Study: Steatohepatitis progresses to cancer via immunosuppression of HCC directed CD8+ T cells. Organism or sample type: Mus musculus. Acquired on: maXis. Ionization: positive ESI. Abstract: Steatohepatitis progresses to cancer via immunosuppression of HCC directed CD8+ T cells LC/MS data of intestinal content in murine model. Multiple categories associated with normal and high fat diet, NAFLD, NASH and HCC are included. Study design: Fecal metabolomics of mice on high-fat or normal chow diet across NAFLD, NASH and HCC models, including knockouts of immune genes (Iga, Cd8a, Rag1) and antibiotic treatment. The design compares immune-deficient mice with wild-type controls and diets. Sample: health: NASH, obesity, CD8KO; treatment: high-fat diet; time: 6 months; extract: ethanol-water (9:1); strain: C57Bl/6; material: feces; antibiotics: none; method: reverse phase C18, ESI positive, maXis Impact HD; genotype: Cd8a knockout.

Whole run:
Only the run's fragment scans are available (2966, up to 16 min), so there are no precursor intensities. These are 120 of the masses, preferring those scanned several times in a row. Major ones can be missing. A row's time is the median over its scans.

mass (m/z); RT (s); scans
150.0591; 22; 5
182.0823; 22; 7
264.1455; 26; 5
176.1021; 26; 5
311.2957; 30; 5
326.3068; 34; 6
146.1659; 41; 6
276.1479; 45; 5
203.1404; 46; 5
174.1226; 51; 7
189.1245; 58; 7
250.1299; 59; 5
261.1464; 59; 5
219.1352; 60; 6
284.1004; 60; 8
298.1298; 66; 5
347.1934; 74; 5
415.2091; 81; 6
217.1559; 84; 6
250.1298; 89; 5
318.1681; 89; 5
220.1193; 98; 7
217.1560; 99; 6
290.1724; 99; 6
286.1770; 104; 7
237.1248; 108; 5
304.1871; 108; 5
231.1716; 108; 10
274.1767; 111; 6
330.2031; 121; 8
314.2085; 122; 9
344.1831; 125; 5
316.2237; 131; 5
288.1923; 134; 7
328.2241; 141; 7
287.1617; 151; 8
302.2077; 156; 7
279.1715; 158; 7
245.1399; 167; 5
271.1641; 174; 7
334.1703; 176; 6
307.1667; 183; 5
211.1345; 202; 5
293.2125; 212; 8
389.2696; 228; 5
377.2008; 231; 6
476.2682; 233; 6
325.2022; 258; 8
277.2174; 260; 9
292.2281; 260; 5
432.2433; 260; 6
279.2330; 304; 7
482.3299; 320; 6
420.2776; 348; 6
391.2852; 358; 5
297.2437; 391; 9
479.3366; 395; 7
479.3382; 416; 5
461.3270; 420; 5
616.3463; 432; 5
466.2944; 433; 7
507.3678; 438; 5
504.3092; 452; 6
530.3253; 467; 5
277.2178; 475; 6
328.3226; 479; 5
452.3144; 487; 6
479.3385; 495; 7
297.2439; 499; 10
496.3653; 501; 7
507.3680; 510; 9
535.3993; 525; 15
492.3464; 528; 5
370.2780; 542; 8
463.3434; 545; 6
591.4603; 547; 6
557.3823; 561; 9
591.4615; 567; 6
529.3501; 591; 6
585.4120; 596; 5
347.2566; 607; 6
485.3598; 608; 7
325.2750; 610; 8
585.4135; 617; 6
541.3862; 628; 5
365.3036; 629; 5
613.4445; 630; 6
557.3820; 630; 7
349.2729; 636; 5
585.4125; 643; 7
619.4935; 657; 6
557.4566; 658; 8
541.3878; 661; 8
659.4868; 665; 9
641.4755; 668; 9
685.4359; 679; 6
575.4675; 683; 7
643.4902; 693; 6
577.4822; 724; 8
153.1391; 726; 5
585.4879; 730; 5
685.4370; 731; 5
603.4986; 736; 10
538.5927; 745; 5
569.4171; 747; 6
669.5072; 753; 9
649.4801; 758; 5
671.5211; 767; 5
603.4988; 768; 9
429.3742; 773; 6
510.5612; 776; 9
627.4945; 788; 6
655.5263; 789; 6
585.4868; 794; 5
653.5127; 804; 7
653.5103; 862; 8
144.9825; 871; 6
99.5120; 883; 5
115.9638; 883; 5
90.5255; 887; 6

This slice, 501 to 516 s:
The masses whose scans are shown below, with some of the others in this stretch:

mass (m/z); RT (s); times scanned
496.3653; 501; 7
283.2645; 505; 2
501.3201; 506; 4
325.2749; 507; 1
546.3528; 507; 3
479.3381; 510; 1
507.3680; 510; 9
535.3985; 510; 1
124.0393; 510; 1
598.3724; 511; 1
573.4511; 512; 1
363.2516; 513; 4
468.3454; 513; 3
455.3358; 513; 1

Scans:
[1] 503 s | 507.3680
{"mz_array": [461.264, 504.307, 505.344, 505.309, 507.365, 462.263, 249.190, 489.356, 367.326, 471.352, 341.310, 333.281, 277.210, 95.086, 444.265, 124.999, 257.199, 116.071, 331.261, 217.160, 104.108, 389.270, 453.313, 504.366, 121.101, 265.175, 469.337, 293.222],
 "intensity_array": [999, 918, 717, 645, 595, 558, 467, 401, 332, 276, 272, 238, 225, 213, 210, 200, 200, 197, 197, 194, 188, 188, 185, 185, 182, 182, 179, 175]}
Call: Best ion formula, uncertain: C30H51O6+. A better scan would help confirm this. Some main peaks are unassigned, so the spectrum may be mixed.

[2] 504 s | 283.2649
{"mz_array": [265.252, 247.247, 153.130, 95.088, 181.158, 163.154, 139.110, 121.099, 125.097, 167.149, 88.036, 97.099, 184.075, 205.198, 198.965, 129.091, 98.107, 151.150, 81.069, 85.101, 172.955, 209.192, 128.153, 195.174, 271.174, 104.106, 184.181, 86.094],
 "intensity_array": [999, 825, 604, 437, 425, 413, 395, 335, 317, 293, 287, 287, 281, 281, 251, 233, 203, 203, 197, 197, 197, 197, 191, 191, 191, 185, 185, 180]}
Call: Best ion formula, uncertain: C18H35O2+. Some main peaks are unassigned, so the spectrum may be mixed.

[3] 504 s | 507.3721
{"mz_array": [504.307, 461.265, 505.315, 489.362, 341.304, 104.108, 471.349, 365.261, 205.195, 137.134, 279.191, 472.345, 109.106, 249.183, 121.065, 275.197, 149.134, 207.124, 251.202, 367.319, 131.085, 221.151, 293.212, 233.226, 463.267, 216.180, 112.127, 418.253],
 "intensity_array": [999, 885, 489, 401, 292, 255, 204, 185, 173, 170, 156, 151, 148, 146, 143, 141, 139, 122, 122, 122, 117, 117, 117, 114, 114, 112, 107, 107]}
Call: Best ion formula, uncertain: C30H51O6+. A better scan would help confirm this. Some main peaks are unassigned, so the spectrum may be mixed.

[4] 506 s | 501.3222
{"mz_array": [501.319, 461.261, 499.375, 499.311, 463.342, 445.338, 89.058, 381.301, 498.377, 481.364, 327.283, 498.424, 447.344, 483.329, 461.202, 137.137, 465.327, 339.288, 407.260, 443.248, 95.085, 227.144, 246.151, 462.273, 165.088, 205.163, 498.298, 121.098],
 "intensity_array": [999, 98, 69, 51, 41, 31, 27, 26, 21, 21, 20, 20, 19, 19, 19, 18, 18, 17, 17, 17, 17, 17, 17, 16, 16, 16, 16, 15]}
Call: Best ion formula, uncertain: C30H45O6+. A better scan would help confirm this.

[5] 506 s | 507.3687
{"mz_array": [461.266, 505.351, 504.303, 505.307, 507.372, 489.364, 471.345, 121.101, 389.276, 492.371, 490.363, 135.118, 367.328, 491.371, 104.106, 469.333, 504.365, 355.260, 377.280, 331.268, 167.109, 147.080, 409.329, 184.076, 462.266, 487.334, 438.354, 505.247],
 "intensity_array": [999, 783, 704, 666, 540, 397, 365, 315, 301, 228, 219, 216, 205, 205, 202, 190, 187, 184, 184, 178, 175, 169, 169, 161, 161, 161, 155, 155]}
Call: Best ion formula, uncertain: C30H51O6+.

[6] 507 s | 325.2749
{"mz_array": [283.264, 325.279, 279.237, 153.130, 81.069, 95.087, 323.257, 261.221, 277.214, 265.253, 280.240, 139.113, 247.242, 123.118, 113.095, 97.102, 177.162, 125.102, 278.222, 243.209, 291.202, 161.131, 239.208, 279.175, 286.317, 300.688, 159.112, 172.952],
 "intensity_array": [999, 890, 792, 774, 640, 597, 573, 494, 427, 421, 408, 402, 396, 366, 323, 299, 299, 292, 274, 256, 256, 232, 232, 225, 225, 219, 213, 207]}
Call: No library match. Formula: undetermined. Losses from the precursor: C2H2O to 283.264, C2H4O2 to 265.253. Small ions: 123.118 C9H15+, 97.102 C7H13+, 95.087 C7H11+.

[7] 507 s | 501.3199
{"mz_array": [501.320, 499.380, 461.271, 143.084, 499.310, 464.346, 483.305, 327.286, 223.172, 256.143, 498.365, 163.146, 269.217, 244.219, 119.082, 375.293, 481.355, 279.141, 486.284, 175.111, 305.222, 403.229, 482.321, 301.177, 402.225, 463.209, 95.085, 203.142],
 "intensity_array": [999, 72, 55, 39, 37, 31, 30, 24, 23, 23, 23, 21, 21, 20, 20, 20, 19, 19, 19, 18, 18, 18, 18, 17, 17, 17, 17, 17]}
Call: Best ion formula, uncertain: C30H45O6+. A better scan would help confirm this.

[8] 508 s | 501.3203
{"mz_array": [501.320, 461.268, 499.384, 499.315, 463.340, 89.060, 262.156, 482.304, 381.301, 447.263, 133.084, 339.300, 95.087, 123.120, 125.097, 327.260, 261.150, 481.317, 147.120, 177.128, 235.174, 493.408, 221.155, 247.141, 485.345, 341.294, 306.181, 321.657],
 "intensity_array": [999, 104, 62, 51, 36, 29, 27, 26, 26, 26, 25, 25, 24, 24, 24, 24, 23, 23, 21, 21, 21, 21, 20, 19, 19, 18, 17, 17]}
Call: Best ion formula, uncertain: C30H45O6+. A better scan would help confirm this.

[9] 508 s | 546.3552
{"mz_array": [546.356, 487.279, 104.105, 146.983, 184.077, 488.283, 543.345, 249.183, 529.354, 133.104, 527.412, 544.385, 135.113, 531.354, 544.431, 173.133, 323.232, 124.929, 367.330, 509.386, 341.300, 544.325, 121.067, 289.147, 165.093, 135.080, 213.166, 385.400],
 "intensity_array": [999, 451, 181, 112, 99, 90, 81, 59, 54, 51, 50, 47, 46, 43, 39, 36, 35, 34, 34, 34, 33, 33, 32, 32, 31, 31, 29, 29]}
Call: Likely the lipid LPC 18:0 (C26H54NO7P, [M+Na]+). (p = 0.74).
Peak assignments: m/z 546.356 C26H54NNaO7P+ (precursor); m/z 487.279 C23H45NaO7P+; m/z 323.232 C16H36O4P+; m/z 184.077 C12H10NO+; m/z 173.133 C13H17+; m/z 135.080 C9H11O+; m/z 104.105 C5H14NO+

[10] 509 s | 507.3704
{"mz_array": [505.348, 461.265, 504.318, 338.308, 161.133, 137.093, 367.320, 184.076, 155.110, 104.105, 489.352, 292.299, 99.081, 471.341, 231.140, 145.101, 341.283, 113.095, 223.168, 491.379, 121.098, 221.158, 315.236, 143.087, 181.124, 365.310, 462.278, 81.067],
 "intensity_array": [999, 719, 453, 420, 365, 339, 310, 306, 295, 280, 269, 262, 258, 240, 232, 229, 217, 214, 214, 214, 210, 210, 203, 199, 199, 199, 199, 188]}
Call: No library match. Formula: undetermined. Small ions: 161.133 C12H17+, 104.105 C5H14NO+. Often a marker: 104.105 (choline); isomers are possible.

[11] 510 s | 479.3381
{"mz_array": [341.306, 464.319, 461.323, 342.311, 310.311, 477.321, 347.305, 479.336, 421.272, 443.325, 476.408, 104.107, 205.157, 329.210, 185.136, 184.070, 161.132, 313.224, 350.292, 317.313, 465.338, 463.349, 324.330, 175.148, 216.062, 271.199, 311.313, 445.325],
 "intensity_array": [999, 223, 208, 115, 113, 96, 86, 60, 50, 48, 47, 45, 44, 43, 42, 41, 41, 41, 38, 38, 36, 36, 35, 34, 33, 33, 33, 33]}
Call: Best ion formula, uncertain: C28H47O6+. A better scan would help confirm this. (p = 0.80).
Peak assignments: m/z 479.336 C28H47O6+ (precursor); m/z 461.323 C28H45O5+; m/z 341.306 C21H41O3+; m/z 205.157 C14H21O+; m/z 161.132 C12H17+

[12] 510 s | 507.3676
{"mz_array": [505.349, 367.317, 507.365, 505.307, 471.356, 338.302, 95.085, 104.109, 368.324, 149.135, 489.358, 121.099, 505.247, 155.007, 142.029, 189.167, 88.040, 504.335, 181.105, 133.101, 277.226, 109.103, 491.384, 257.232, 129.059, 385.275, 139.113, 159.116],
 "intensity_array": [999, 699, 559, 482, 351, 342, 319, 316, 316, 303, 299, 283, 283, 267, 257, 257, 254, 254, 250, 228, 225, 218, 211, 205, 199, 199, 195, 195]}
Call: Best ion formula, uncertain: C30H51O6+. A better scan would help confirm this. Some main peaks are unassigned, so the spectrum may be mixed.

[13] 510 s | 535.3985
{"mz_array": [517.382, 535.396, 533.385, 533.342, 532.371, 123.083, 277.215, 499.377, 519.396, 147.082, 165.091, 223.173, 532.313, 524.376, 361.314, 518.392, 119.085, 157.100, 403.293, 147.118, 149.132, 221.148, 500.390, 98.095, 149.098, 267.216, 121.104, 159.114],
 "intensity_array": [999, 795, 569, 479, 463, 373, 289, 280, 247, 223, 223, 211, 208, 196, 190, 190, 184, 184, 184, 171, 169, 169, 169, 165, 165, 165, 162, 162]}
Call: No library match. Formula: undetermined. Losses from the precursor: 2 H2O to 499.377. Small ions: 98.095 C6H12N+.

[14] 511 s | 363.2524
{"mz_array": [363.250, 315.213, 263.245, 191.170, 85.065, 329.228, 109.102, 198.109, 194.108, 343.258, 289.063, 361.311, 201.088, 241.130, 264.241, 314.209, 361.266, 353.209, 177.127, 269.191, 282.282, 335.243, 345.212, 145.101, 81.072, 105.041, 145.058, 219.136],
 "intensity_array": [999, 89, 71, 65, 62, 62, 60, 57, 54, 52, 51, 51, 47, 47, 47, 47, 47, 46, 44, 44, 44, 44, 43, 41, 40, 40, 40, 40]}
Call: Best ion formula, uncertain: C20H36NaO4+. A better scan would help confirm this.

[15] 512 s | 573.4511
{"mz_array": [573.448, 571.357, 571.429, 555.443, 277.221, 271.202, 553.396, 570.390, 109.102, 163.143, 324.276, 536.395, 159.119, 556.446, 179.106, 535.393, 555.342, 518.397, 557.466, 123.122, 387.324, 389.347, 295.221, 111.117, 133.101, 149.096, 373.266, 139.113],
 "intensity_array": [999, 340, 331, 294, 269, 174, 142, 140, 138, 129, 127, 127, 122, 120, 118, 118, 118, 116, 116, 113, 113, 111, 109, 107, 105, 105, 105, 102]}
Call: Best ion formula, uncertain: C36H61O5+.

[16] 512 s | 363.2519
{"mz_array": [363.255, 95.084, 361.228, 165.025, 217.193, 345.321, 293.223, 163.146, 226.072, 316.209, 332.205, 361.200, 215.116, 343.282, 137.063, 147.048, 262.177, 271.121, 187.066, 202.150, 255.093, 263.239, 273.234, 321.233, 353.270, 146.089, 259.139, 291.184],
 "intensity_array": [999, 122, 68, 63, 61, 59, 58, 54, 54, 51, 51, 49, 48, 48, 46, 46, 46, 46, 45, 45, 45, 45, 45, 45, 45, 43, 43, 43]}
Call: Best ion formula, uncertain: C20H36NaO4+. A better scan would help confirm this.

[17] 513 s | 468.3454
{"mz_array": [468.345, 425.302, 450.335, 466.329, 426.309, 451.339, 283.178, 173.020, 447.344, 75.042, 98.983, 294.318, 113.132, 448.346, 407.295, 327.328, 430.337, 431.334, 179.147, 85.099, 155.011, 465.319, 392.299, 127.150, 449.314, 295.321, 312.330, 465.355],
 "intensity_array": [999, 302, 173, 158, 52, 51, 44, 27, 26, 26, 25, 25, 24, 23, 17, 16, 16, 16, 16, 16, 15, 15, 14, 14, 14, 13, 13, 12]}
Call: Tentatively the lipid LPE O-18:0 (C23H50NO6P, [M+H]+). (p = 0.51).
Peak assignments: m/z 468.345 C23H51NO6P+ (precursor); m/z 450.335 C23H49NO5P+; m/z 425.302 C21H46O6P+; m/z 407.295 C21H44O5P+; m/z 327.328 C21H43O2+; m/z 294.318 C20H40N+; m/z 173.020 C3H10O6P+; m/z 155.011 C3H8O5P+; m/z 127.150 C9H19+; m/z 113.132 C8H17+; m/z 98.983 H4O4P+; m/z 75.042 C3H7O2+

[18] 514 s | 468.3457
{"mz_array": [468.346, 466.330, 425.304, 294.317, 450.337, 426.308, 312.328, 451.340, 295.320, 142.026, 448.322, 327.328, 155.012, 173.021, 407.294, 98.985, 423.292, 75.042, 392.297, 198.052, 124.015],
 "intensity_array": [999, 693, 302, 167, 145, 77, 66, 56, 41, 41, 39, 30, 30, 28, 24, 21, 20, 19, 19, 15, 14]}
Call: Ion formula C23H51NO6P+; adduct and structure open.

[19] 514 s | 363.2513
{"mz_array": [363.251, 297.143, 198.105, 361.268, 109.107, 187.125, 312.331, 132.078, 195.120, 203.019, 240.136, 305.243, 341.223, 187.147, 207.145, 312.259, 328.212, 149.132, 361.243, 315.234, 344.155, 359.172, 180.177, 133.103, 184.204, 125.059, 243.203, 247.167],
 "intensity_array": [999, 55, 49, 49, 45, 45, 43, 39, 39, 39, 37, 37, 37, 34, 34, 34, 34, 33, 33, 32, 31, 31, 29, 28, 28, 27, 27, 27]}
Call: Best ion formula, uncertain: C20H36NaO4+. A better scan would help confirm this.

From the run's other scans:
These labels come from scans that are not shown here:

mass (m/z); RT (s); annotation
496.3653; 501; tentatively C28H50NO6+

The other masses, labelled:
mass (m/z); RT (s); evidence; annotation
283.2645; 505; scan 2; tentatively C18H35O2+ (the spectrum may be mixed)
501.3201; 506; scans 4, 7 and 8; tentatively C30H45O6+
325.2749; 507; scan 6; not assigned
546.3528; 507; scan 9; likely LPC 18:0, C26H54NO7P [M+Na]+
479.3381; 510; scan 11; tentatively C28H47O6+
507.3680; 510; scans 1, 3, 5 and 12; tentatively C30H51O6+ (the spectrum may be mixed)
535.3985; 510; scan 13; not assigned
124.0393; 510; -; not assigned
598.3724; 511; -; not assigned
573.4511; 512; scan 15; tentatively C36H61O5+
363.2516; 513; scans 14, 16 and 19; tentatively C20H36NaO4+
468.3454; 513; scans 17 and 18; tentatively LPE O-18:0, C23H50NO6P [M+H]+
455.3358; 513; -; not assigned